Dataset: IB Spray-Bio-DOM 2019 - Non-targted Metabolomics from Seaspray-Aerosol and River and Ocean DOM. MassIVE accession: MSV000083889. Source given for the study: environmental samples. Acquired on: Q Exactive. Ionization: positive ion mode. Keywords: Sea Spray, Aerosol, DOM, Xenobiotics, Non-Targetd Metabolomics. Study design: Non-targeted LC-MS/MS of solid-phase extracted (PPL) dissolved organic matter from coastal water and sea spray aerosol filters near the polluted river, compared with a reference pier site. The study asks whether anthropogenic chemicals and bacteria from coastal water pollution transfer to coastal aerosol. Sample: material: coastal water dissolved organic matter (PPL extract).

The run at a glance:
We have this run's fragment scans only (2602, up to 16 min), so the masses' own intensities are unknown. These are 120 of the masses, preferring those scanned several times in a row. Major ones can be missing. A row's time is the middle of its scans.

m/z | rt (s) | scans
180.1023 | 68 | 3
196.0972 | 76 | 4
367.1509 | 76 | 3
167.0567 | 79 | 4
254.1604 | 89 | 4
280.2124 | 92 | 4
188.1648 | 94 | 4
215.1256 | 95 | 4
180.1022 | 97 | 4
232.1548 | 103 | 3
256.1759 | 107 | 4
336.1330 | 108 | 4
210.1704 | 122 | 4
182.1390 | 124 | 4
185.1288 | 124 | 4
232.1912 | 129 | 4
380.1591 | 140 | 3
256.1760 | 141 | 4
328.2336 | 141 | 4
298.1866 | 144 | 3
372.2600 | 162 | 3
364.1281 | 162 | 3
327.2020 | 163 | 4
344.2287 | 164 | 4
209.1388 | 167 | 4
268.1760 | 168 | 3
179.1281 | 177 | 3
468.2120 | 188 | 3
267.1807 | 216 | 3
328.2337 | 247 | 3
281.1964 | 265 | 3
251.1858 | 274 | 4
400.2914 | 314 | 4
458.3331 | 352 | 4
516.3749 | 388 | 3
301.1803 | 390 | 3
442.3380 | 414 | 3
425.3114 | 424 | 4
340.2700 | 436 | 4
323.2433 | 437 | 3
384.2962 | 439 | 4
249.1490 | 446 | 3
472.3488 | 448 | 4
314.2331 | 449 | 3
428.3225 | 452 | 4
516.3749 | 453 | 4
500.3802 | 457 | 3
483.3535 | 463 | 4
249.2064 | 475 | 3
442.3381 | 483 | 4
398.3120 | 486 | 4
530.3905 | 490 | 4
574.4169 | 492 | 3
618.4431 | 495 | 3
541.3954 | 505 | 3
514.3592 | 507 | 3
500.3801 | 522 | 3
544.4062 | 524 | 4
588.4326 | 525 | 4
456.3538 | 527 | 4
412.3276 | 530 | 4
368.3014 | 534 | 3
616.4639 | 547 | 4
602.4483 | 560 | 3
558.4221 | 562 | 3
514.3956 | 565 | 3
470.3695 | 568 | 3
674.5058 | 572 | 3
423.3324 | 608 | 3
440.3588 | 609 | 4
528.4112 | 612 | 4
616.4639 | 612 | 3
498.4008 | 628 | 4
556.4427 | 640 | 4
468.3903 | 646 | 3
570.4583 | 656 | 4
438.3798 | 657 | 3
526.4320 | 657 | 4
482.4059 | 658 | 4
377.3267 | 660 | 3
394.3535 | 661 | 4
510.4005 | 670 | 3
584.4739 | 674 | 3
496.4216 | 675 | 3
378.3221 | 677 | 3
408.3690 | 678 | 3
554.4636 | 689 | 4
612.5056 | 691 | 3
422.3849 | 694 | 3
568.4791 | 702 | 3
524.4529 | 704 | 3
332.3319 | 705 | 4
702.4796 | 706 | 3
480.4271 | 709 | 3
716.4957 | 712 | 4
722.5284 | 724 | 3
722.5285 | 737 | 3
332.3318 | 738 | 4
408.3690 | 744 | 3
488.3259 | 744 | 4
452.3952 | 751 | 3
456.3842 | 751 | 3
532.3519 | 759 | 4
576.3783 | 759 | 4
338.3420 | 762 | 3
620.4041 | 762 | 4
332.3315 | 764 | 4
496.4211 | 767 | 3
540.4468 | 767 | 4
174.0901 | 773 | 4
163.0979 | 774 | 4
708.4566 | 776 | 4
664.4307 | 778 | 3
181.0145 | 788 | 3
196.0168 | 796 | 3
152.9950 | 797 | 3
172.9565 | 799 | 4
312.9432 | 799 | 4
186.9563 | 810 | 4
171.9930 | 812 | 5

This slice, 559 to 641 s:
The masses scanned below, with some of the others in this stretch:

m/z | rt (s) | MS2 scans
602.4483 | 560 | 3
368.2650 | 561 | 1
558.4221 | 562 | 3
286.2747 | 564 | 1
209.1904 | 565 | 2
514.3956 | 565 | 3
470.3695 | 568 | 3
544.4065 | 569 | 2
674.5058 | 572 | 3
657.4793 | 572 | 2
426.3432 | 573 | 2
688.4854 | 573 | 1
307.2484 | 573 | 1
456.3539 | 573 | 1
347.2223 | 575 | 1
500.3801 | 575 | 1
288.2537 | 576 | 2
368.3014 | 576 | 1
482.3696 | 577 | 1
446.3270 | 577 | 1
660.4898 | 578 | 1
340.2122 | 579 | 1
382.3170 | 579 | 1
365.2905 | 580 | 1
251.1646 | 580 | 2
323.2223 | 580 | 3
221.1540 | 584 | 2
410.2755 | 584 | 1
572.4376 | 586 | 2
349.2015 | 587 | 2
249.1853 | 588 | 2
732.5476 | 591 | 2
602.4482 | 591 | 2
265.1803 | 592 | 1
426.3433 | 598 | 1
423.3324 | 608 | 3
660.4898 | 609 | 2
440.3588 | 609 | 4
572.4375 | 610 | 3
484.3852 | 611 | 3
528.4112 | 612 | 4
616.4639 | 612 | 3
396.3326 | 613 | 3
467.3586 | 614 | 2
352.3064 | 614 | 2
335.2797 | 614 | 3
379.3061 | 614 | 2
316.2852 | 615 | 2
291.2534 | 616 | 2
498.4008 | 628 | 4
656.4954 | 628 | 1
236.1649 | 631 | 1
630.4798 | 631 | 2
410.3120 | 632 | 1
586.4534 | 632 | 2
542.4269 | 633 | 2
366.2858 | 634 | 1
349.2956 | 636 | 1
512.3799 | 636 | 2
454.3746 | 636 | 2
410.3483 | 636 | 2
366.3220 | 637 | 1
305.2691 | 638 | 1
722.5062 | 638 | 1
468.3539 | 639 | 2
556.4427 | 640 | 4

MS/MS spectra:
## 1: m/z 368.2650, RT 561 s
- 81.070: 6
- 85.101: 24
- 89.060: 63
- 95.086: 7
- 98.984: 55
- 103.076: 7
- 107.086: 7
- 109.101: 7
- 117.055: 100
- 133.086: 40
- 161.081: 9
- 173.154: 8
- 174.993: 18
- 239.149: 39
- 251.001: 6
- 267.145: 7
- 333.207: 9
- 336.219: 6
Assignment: Tentatively CCCCCCOCCOCCOCCOCCOCC(=O)OC (C17H34O7, [M+NH4]+). Confidence 0.68.
Assigned peaks: 81.070 C6H9+; 85.101 C6H13+; 89.060 C4H9O2+; 95.086 C7H11+; 103.076 C5H11O2+; 107.086 C8H11+; 109.101 C8H13+; 117.055 C5H9O3+; 161.081 C7H13O4+; 173.154 C10H21O2+; 239.149 C10H23O6+; 267.145 C11H23O7+
Ranked candidates for C17H34O7 [M+NH4]+: CCCCCCOCCOCCOCCOCCOCC(=O)OC (68%); none of these (32%)

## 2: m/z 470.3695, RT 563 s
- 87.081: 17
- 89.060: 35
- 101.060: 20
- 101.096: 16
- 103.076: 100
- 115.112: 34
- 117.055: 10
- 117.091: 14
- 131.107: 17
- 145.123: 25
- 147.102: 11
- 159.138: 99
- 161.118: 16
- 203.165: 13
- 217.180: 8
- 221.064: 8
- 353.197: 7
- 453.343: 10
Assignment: Ion C23H52NO8+, likely [M+NH4]+ of C23H48O8; structure open. Confidence 0.82.
Assigned peaks: 87.081 C5H11O+; 89.060 C4H9O2+; 101.060 C5H9O2+; 101.096 C6H13O+; 103.076 C5H11O2+; 115.112 C7H15O+; 117.055 C5H9O3+; 117.091 C6H13O2+; 131.107 C7H15O2+; 145.123 C8H17O2+; 147.102 C7H15O3+; 159.138 C9H19O2+; 161.118 C8H17O3+; 203.165 C11H23O3+; 217.180 C12H25O3+; 453.343 C23H49O8+

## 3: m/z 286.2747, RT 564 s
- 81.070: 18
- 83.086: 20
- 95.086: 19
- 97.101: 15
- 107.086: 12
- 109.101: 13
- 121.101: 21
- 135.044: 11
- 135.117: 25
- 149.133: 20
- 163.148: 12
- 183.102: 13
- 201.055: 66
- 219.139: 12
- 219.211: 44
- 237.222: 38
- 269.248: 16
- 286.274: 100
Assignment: Ion formula C17H36NO2+; adduct and structure open. Confidence 1.00.
Assigned peaks: 81.070 C6H9+; 83.086 C6H11+; 95.086 C7H11+; 97.101 C7H13+; 107.086 C8H11+; 109.101 C8H13+; 121.101 C9H13+; 135.117 C10H15+; 149.133 C11H17+; 219.211 C16H27+; 237.222 C16H29O+; 269.248 C17H33O2+; 286.274 precursor

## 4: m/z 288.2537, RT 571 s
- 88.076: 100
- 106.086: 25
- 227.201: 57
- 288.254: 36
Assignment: Neutral formula C16H33NO3 ([M+H]+); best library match Lauryl diethanolamide, SMILES CCCCCCCCCCCC(=O)N(CCO)CCO. Branching and double-bond position are not determined by this spectrum.
Assigned peaks: 88.076 C4H10NO+; 106.086 C4H12NO2+; 227.201 C14H27O2+; 288.254 precursor

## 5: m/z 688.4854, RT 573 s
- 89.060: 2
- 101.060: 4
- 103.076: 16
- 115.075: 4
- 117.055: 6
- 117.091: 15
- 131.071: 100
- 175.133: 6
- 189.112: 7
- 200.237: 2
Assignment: Ion C33H70NO13+, likely [M+NH4]+ of C33H66O13; structure open. Confidence 0.97.
Assigned peaks: 103.076 C5H11O2+; 115.075 C6H11O2+; 117.055 C5H9O3+; 117.091 C6H13O2+; 131.071 C6H11O3+; 175.133 C9H19O3+; 189.112 C9H17O4+
Ranked candidates for C33H66O13 [M+NH4]+: CC(O)COC(C)COC(C)COC(C)COC(C)COC(C)COC(C)COC(C)COC(C)COC(C)COC(C)C(=O)O (in silico) (12%); CC(O)COC(C)COC(C)COC(C)COC(C)COC(C)COC(C)COC(C)COC(C)COC(C)COCCC(=O)O (6%); none of these (82%)

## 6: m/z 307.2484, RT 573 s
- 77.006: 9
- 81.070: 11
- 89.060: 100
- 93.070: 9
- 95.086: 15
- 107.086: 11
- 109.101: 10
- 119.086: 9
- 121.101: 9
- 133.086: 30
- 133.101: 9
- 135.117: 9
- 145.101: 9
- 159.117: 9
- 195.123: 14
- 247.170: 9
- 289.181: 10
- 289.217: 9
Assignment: Ion C16H35O5+, likely [M+H]+ of C16H34O5; structure open. Confidence 0.94.
Assigned peaks: 81.070 C6H9+; 89.060 C4H9O2+; 93.070 C7H9+; 95.086 C7H11+; 107.086 C8H11+; 109.101 C8H13+; 119.086 C9H11+; 121.101 C9H13+; 135.117 C10H15+; 145.101 C11H13+; 159.117 C12H15+; 195.123 C8H19O5+
Ranked candidates for C16H34O5 [M+H]+: CCCCCCCCOCCOCCOCCOCCO (28%); none of these (72%)

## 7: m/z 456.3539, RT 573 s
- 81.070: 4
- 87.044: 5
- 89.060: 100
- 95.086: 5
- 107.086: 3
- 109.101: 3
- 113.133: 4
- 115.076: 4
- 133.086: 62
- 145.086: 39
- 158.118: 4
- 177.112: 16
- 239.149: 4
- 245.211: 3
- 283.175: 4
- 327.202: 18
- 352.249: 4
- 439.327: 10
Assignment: Ion C22H50NO8+, likely [M+NH4]+ of C22H46O8; structure open. Confidence 0.96.
Assigned peaks: 87.044 C4H7O2+; 89.060 C4H9O2+; 95.086 C7H11+; 145.086 C7H13O3+; 177.112 C8H17O4+; 327.202 C14H31O8+; 439.327 C22H47O8+
Ranked candidates for C22H46O8 [M+NH4]+: CCCCCCCCOCCOCCOCCOCCOCCOCCOCCO (50%); CCCCC(CC)COCCOCCOCCOCCOCCOCCOCCO (7%); none of these (43%)

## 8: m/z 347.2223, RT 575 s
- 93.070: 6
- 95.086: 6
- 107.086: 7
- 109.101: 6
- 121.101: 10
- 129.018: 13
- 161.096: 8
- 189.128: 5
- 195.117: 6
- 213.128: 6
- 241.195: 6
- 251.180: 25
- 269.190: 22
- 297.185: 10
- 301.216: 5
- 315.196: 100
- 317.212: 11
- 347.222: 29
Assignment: Ion C21H31O4+, likely [M+H]+ of C21H30O4; structure open. Confidence 0.95.
Assigned peaks: 93.070 C7H9+; 95.086 C7H11+; 107.086 C8H11+; 109.101 C8H13+; 121.101 C9H13+; 129.018 C5H5O4+; 161.096 C11H13O+; 189.128 C13H17O+; 213.128 C15H17O+; 241.195 C18H25+; 251.180 C19H23+; 269.190 C19H25O+; 297.185 C20H25O2+; 301.216 C20H29O2+; 315.196 C20H27O3+; 317.212 C20H29O3+; 347.222 precursor

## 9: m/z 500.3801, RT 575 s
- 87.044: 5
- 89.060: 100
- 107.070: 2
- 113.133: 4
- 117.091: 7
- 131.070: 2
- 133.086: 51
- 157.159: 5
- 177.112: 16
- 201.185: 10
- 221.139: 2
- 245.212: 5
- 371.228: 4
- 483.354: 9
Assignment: Ion C24H54NO9+, likely [M+NH4]+ of C24H50O9; structure open. Confidence 1.00.
Assigned peaks: 87.044 C4H7O2+; 89.060 C4H9O2+; 117.091 C6H13O2+; 157.159 C10H21O+; 177.112 C8H17O4+; 201.185 C12H25O2+; 245.212 C14H29O3+; 371.228 C16H35O9+; 483.354 C24H51O9+
Ranked candidates for C24H50O9 [M+NH4]+: CCCCCCCCOCCOCCOCCOCCOCCOCCOCCOCCO (47%); CCCCC(CC)COCCOCCOCCOCCOCCOCCOCCOCCO (5%); none of these (48%)

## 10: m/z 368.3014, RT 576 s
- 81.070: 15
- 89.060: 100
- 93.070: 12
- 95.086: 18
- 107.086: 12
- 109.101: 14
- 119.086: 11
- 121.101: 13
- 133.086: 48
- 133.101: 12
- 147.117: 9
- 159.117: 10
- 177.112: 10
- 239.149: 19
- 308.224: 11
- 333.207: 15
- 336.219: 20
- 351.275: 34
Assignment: Ion C18H42NO6+, likely [M+NH4]+ of C18H38O6; structure open. Confidence 0.95.
Assigned peaks: 81.070 C6H9+; 89.060 C4H9O2+; 93.070 C7H9+; 95.086 C7H11+; 107.086 C8H11+; 109.101 C8H13+; 119.086 C9H11+; 121.101 C9H13+; 147.117 C11H15+; 159.117 C12H15+; 177.112 C8H17O4+; 239.149 C10H23O6+; 351.275 C18H39O6+
Ranked candidates for C18H38O6 [M+NH4]+: 3,6,9,12,15-Pentaoxatricosan-1-ol, CCCCCCCCOCCOCCOCCOCCOCCO (37%); CCC(C)CCCCOCCOCCOCCOCCOCCO (3%); none of these (60%)

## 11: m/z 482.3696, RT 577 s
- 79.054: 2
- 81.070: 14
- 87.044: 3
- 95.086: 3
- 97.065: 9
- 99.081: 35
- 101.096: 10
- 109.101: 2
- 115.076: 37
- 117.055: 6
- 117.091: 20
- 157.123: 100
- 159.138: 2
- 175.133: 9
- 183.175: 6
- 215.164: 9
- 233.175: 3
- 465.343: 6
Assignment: Ion C24H52NO8+, likely [M+NH4]+ of C24H48O8; structure open. Confidence 0.94.
Assigned peaks: 81.070 C6H9+; 97.065 C6H9O+; 99.081 C6H11O+; 101.096 C6H13O+; 115.076 C6H11O2+; 117.055 C5H9O3+; 117.091 C6H13O2+; 157.123 C9H17O2+; 175.133 C9H19O3+; 183.175 C12H23O+; 215.164 C12H23O3+; 465.343 C24H49O8+

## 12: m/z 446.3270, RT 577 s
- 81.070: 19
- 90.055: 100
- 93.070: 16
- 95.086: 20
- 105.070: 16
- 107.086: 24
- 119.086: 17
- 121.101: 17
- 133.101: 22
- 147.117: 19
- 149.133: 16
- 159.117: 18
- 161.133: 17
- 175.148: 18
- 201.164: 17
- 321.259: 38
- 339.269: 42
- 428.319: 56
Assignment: Tentatively Sarcoursodeoxycholic acid, CC(CCC(=O)N(C)CC(=O)O)C1CCC2C3C(O)CC4CC(O)CCC4(C)C3CCC12C or a related isomer (C27H45NO5, [M+H-H2O]+). Confidence 0.64.
Assigned peaks: 81.070 C6H9+; 90.055 C3H8NO2+; 93.070 C7H9+; 95.086 C7H11+; 105.070 C8H9+; 107.086 C8H11+; 119.086 C9H11+; 121.101 C9H13+; 147.117 C11H15+; 149.133 C11H17+; 159.117 C12H15+; 161.133 C12H17+; 175.148 C13H19+; 201.164 C15H21+; 321.259 C24H33+; 339.269 C24H35O+

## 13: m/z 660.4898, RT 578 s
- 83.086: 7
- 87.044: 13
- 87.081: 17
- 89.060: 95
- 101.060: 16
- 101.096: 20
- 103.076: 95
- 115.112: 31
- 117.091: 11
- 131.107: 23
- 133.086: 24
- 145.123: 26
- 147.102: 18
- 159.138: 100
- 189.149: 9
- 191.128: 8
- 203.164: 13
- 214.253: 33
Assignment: Ion formula C32H70NO12+; adduct and structure open. Confidence 0.92.
Assigned peaks: 83.086 C6H11+; 87.044 C4H7O2+; 87.081 C5H11O+; 89.060 C4H9O2+; 101.060 C5H9O2+; 101.096 C6H13O+; 103.076 C5H11O2+; 115.112 C7H15O+; 117.091 C6H13O2+; 131.107 C7H15O2+; 145.123 C8H17O2+; 147.102 C7H15O3+; 159.138 C9H19O2+; 189.149 C10H21O3+; 191.128 C9H19O4+; 203.164 C11H23O3+; 214.253 C14H32N+

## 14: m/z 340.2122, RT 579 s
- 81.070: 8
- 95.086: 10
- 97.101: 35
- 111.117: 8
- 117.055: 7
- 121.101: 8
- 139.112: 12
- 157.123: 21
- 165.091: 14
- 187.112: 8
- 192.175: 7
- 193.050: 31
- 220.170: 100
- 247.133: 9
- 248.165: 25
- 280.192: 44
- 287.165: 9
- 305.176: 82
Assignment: Ion formula C18H30NO5+; adduct and structure open. Confidence 0.92.
Assigned peaks: 81.070 C6H9+; 95.086 C7H11+; 97.101 C7H13+; 111.117 C8H15+; 117.055 C5H9O3+; 121.101 C9H13+; 139.112 C9H15O+; 157.123 C9H17O2+; 165.091 C10H13O2+; 187.112 C13H15O+; 192.175 C13H22N+; 220.170 C14H22NO+; 247.133 C15H19O3+; 248.165 C15H22NO2+; 280.192 C16H26NO3+; 287.165 C18H23O3+; 305.176 C18H25O4+

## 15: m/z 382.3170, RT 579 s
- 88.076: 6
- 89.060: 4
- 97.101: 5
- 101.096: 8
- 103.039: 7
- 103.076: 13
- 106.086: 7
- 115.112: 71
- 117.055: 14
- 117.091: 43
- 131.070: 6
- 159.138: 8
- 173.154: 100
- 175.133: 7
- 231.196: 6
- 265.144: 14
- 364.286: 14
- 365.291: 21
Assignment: Ion C19H44NO6+, likely [M+NH4]+ of C19H40O6; structure open. Confidence 0.98.
Assigned peaks: 89.060 C4H9O2+; 97.101 C7H13+; 101.096 C6H13O+; 103.039 C4H7O3+; 103.076 C5H11O2+; 115.112 C7H15O+; 117.055 C5H9O3+; 117.091 C6H13O2+; 131.070 C6H11O3+; 159.138 C9H19O2+; 173.154 C10H21O2+; 175.133 C9H19O3+; 365.291 C19H41O6+
Ranked candidates for C19H40O6 [M+NH4]+: 5,8,11,14-tetramethyl-4,7,10,13,16-pentaoxaicosan-2-ol, CCCCOCC(C)OCC(C)OCC(C)OCC(C)OCC(C)O (7%); CC(C)COC(C)COC(C)COC(C)COC(C)COC(C)CO (3%); CCCCOCCCOCCCOCCCOCCCOCCCO (in silico) (3%); none of these (87%)

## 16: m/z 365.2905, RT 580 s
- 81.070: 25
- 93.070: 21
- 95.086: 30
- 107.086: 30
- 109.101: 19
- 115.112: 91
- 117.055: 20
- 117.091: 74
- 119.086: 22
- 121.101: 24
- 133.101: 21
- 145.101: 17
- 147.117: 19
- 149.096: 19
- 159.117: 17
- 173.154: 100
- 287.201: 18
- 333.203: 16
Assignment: Elutes with scan 15, and together they fit one molecule, C19H40O6, as [M+NH4]+ there and [M+H]+ here. The ion is then C19H41O6+.
Assigned peaks: 81.070 C6H9+; 93.070 C7H9+; 95.086 C7H11+; 107.086 C8H11+; 109.101 C8H13+; 115.112 C7H15O+; 117.055 C5H9O3+; 117.091 C6H13O2+; 119.086 C9H11+; 121.101 C9H13+; 145.101 C11H13+; 147.117 C11H15+; 149.096 C10H13O+; 159.117 C12H15+; 173.154 C10H21O2+

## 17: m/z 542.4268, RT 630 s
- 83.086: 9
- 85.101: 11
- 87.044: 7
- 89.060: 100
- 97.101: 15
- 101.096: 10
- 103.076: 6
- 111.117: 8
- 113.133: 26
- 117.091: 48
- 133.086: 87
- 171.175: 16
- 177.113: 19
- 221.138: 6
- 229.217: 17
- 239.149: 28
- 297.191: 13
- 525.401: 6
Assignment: Ion C27H60NO9+, likely [M+NH4]+ of C27H56O9; structure open. Confidence 0.99. Likely class: Organooxygen compounds.
Assigned peaks: 83.086 C6H11+; 85.101 C6H13+; 87.044 C4H7O2+; 89.060 C4H9O2+; 97.101 C7H13+; 101.096 C6H13O+; 103.076 C5H11O2+; 111.117 C8H15+; 113.133 C8H17+; 117.091 C6H13O2+; 171.175 C11H23O+; 177.113 C8H17O4+; 221.138 C10H21O5+; 229.217 C14H29O2+; 239.149 C10H23O6+; 297.191 C13H29O7+; 525.401 C27H57O9+
Ranked candidates for C27H56O9 [M+NH4]+: CCCCCCCCOCC(C)OCC(C)OCC(C)OCCOCCOCCOCCOCCO (in silico) (14%); none of these (86%)

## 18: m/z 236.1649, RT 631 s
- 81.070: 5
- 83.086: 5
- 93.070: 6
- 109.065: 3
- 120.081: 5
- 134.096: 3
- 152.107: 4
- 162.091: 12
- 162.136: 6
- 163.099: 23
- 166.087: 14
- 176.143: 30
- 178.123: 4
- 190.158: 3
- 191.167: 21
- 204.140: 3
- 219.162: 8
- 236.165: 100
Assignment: Ion C14H22NO2+, likely [M+H]+ of C14H21NO2; structure open. Confidence 0.81.
Assigned peaks: 81.070 C6H9+; 83.086 C6H11+; 93.070 C7H9+; 109.065 C7H9O+; 120.081 C8H10N+; 134.096 C9H12N+; 152.107 C9H14NO+; 162.091 C10H12NO+; 163.099 C10H13NO+•; 166.087 C9H12NO2+; 176.143 C12H18N+; 178.123 C11H16NO+; 191.167 C13H21N+•; 204.140 C13H18NO+; 219.162 C14H21NO+•; 236.165 precursor
Ranked candidates for C14H21NO2 [M+H]+: 2,6-ditert-butyl-4-nitrosophenol, CC(C)(C)c1cc(N=O)cc(C(C)(C)C)c1O (12%); none of these (88%)

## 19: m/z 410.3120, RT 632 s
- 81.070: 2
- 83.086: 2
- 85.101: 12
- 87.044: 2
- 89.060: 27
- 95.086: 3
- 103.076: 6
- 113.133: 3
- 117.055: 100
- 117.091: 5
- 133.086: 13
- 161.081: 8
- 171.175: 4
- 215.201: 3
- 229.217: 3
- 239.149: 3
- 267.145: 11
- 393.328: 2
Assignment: Ion C20H44NO7+, likely [M+NH4]+ of C20H40O7; structure open. Confidence 0.98.
Assigned peaks: 85.101 C6H13+; 89.060 C4H9O2+; 103.076 C5H11O2+; 117.055 C5H9O3+; 117.091 C6H13O2+; 161.081 C7H13O4+; 171.175 C11H23O+; 267.145 C11H23O7+
Ranked candidates for C20H40O7 [M+NH4]+: CCCCCCCCCOCCOCCOCCOCCOCC(=O)OC (in silico) (21%); none of these (79%)

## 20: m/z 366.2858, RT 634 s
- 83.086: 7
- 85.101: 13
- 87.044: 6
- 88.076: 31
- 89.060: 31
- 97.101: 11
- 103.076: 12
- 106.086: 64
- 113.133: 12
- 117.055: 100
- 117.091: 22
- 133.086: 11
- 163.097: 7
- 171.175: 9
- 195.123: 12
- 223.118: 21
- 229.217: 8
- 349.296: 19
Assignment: Ion formula C18H40NO6+; adduct and structure open. Confidence 1.00.
Assigned peaks: 83.086 C6H11+; 85.101 C6H13+; 87.044 C4H7O2+; 89.060 C4H9O2+; 97.101 C7H13+; 103.076 C5H11O2+; 113.133 C8H17+; 117.055 C5H9O3+; 117.091 C6H13O2+; 163.097 C7H15O4+; 171.175 C11H23O+; 195.123 C8H19O5+; 223.118 C9H19O6+; 229.217 C14H29O2+

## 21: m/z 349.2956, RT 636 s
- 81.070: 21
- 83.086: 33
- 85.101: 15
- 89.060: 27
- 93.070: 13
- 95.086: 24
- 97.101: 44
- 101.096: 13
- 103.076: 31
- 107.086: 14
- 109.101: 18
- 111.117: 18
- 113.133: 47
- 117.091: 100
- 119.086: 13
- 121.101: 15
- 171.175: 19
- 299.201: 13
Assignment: Ion C19H41O5+, likely [M+H]+ of C19H40O5; structure open. Confidence 0.97.
Assigned peaks: 81.070 C6H9+; 83.086 C6H11+; 85.101 C6H13+; 93.070 C7H9+; 95.086 C7H11+; 97.101 C7H13+; 101.096 C6H13O+; 103.076 C5H11O2+; 107.086 C8H11+; 109.101 C8H13+; 111.117 C8H15+; 113.133 C8H17+; 117.091 C6H13O2+; 119.086 C9H11+; 121.101 C9H13+; 171.175 C11H23O+
Ranked candidates for C19H40O5 [M+H]+: CCCCCCCCOCC(C)OCC(C)OCC(C)OCCO (in silico) (10%); none of these (90%)

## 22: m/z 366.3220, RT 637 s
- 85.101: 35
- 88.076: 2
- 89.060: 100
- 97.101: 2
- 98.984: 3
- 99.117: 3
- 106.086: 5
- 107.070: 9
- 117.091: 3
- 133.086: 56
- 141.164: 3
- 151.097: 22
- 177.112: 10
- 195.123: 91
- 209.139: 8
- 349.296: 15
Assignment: Appears at about the same time as scan 21, and together they fit one molecule, C19H40O5, as [M+H]+ there and [M+NH4]+ here. So this ion is probably C19H44NO5+.
Assigned peaks: 85.101 C6H13+; 107.070 C4H11O3+; 151.097 C6H15O4+; 195.123 C8H19O5+; 209.139 C9H21O5+; 349.296 C19H41O5+
Ranked candidates for C19H40O5 [M+NH4]+: 2-[2-[2-(2-undecoxyethoxy)ethoxy]ethoxy]ethanol, CCCCCCCCCCCOCCOCCOCCOCCO (49%); none of these (51%)

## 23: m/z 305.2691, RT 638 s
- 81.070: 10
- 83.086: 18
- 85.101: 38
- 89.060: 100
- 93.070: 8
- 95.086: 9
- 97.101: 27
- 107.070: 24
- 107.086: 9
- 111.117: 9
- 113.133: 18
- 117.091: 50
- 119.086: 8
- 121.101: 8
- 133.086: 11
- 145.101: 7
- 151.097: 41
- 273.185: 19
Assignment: Ion C17H37O4+, likely [M+H]+ of C17H36O4; structure open. Confidence 0.98.
Assigned peaks: 81.070 C6H9+; 83.086 C6H11+; 85.101 C6H13+; 93.070 C7H9+; 95.086 C7H11+; 97.101 C7H13+; 107.070 C4H11O3+; 107.086 C8H11+; 111.117 C8H15+; 113.133 C8H17+; 117.091 C6H13O2+; 119.086 C9H11+; 121.101 C9H13+; 151.097 C6H15O4+

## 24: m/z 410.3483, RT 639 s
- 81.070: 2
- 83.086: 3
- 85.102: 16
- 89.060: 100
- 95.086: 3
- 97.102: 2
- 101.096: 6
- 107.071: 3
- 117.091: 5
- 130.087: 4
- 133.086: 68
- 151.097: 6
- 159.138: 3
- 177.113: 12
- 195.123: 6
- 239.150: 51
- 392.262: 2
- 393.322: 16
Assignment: Ion C21H48NO6+, likely [M+NH4]+ of C21H44O6; structure open. Confidence 0.97.
Assigned peaks: 85.102 C6H13+; 101.096 C6H13O+; 117.091 C6H13O2+; 151.097 C6H15O4+; 195.123 C8H19O5+; 239.150 C10H23O6+; 393.322 C21H45O6+
Ranked candidates for C21H44O6 [M+NH4]+: 2-[2-[2-[2-(2-undecoxyethoxy)ethoxy]ethoxy]ethoxy]ethanol, CCCCCCCCCCCOCCOCCOCCOCCOCCO (23%); CCCCCCCCCC(C)OCCOCCOCCOCCOCCO (13%); none of these (64%)

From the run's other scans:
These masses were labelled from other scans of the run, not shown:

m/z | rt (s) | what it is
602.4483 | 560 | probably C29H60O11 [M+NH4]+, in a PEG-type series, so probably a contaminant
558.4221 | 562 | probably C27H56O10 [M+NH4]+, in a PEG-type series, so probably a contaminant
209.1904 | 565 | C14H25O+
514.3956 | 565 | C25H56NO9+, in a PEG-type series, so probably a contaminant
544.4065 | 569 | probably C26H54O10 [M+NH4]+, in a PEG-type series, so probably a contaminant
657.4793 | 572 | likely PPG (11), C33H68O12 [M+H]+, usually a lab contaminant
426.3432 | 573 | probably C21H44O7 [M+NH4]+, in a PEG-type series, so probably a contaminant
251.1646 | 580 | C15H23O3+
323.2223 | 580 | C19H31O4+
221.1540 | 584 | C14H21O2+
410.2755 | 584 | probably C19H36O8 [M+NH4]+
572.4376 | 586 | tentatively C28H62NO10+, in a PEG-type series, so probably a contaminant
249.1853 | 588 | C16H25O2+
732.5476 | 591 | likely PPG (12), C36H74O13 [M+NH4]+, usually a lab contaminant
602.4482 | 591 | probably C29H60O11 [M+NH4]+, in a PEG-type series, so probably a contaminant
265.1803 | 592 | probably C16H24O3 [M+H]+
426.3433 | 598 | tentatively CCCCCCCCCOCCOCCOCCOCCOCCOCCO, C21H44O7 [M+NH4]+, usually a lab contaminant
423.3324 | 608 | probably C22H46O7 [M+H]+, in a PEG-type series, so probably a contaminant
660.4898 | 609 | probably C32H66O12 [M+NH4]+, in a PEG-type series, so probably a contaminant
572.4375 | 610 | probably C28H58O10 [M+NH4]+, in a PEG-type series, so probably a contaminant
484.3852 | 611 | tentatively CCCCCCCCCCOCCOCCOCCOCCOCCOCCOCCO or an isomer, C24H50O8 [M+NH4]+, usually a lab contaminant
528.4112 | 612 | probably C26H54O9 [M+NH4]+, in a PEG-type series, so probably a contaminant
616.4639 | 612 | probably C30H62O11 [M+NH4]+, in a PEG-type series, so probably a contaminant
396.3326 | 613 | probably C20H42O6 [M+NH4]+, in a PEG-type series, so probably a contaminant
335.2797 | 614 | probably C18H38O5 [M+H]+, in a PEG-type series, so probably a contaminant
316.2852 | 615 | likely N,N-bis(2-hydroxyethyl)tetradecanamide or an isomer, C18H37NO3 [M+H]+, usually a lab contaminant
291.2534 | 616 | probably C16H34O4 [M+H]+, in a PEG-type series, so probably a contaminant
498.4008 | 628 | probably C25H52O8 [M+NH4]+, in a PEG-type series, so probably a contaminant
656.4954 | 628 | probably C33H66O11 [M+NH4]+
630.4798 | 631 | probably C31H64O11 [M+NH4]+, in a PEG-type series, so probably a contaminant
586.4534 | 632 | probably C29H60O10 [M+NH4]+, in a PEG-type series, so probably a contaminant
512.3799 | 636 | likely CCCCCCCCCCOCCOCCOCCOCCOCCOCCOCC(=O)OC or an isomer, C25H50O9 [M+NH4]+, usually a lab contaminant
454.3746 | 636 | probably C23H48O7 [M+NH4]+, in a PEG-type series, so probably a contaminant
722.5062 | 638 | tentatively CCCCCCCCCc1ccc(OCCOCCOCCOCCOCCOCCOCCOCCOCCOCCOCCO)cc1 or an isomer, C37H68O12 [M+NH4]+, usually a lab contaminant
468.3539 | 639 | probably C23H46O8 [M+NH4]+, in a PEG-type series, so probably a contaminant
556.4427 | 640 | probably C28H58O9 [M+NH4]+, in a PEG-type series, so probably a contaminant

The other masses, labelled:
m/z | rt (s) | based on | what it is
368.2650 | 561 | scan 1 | tentatively CCCCCCOCCOCCOCCOCCOCC(=O)OC, C17H34O7 [M+NH4]+, usually a lab contaminant
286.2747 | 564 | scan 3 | C17H36NO2+
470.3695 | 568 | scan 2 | probably C23H48O8 [M+NH4]+, in a PEG-type series, so probably a contaminant
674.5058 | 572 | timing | probably [M+NH4]+ of the molecule that gives 657.4793 (likely PPG (11)), usually a lab contaminant
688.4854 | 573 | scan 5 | probably C33H66O13 [M+NH4]+
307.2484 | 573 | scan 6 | probably C16H34O5 [M+H]+
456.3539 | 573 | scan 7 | probably C22H46O8 [M+NH4]+, in a PEG-type series, so probably a contaminant
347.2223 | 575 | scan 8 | probably C21H30O4 [M+H]+
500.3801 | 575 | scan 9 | probably C24H50O9 [M+NH4]+, in a PEG-type series, so probably a contaminant
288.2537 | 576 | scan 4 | putatively Lauryl diethanolamide or an isomer, C16H33NO3 [M+H]+, usually a lab contaminant
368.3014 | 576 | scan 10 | probably C18H38O6 [M+NH4]+, in a PEG-type series, so probably a contaminant
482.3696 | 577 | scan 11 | probably C24H48O8 [M+NH4]+
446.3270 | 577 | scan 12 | tentatively Sarcoursodeoxycholic acid or an isomer, C27H45NO5 [M+H-H2O]+
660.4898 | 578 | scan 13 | C32H70NO12+, in a PEG-type series, so probably a contaminant
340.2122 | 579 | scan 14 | C18H30NO5+
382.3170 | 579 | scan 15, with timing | probably [M+NH4]+ of the molecule that gives 365.2905 (C19H40O6), in a PEG-type series, so probably a contaminant
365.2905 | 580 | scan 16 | probably C19H40O6 [M+H]+, in a PEG-type series, so probably a contaminant
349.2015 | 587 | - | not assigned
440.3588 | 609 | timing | probably [M+NH4]+ of the molecule that gives 423.3324 (C22H46O7), in a PEG-type series, so probably a contaminant
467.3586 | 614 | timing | probably [M+H]+ of the molecule that gives 484.3852 (tentatively CCCCCCCCCCOCCOCCOCCOCCOCCOCCOCCO or an isomer), usually a lab contaminant
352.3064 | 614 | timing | probably [M+NH4]+ of the molecule that gives 335.2797 (C18H38O5), in a PEG-type series, so probably a contaminant
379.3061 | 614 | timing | probably [M+H]+ of the molecule that gives 396.3326 (C20H42O6), in a PEG-type series, so probably a contaminant
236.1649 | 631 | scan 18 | probably C14H21NO2 [M+H]+
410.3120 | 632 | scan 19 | probably C20H40O7 [M+NH4]+
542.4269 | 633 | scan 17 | probably C27H56O9 [M+NH4]+, in a PEG-type series, so probably a contaminant
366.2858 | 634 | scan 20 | C18H40NO6+
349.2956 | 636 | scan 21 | probably C19H40O5 [M+H]+
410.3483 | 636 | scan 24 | probably C21H44O6 [M+NH4]+, in a PEG-type series, so probably a contaminant
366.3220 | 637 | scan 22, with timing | probably [M+NH4]+ of the molecule that gives 349.2956 (C19H40O5)
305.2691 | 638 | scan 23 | probably C17H36O4 [M+H]+

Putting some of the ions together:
- At 572 s, 2 masses probably come from one molecule, likely PPG (11) (C33H68O12), usually a lab contaminant: 657.4793 [M+H]+ and 674.5058 [M+NH4]+.
- At 580 s, 2 masses probably come from one molecule, C19H40O6, in a PEG-type series, so probably a contaminant: 365.2905 [M+H]+ and 382.3170 [M+NH4]+.
- At 608 s, 2 masses probably come from one molecule, C22H46O7, in a PEG-type series, so probably a contaminant: 423.3324 [M+H]+ and 440.3588 [M+NH4]+.
- At 611 s, 2 masses probably come from one molecule, tentatively CCCCCCCCCCOCCOCCOCCOCCOCCOCCOCCO or an isomer (C24H50O8), usually a lab contaminant: 484.3852 [M+NH4]+ and 467.3586 [M+H]+.
- At 613 s, 2 masses probably come from one molecule, C20H42O6, in a PEG-type series, so probably a contaminant: 396.3326 [M+NH4]+ and 379.3061 [M+H]+.
- At 614 s, 2 masses probably come from one molecule, C18H38O5, in a PEG-type series, so probably a contaminant: 335.2797 [M+H]+ and 352.3064 [M+NH4]+.
- At 636 s, 2 masses probably come from one molecule, C19H40O5: 349.2956 [M+H]+ and 366.3220 [M+NH4]+.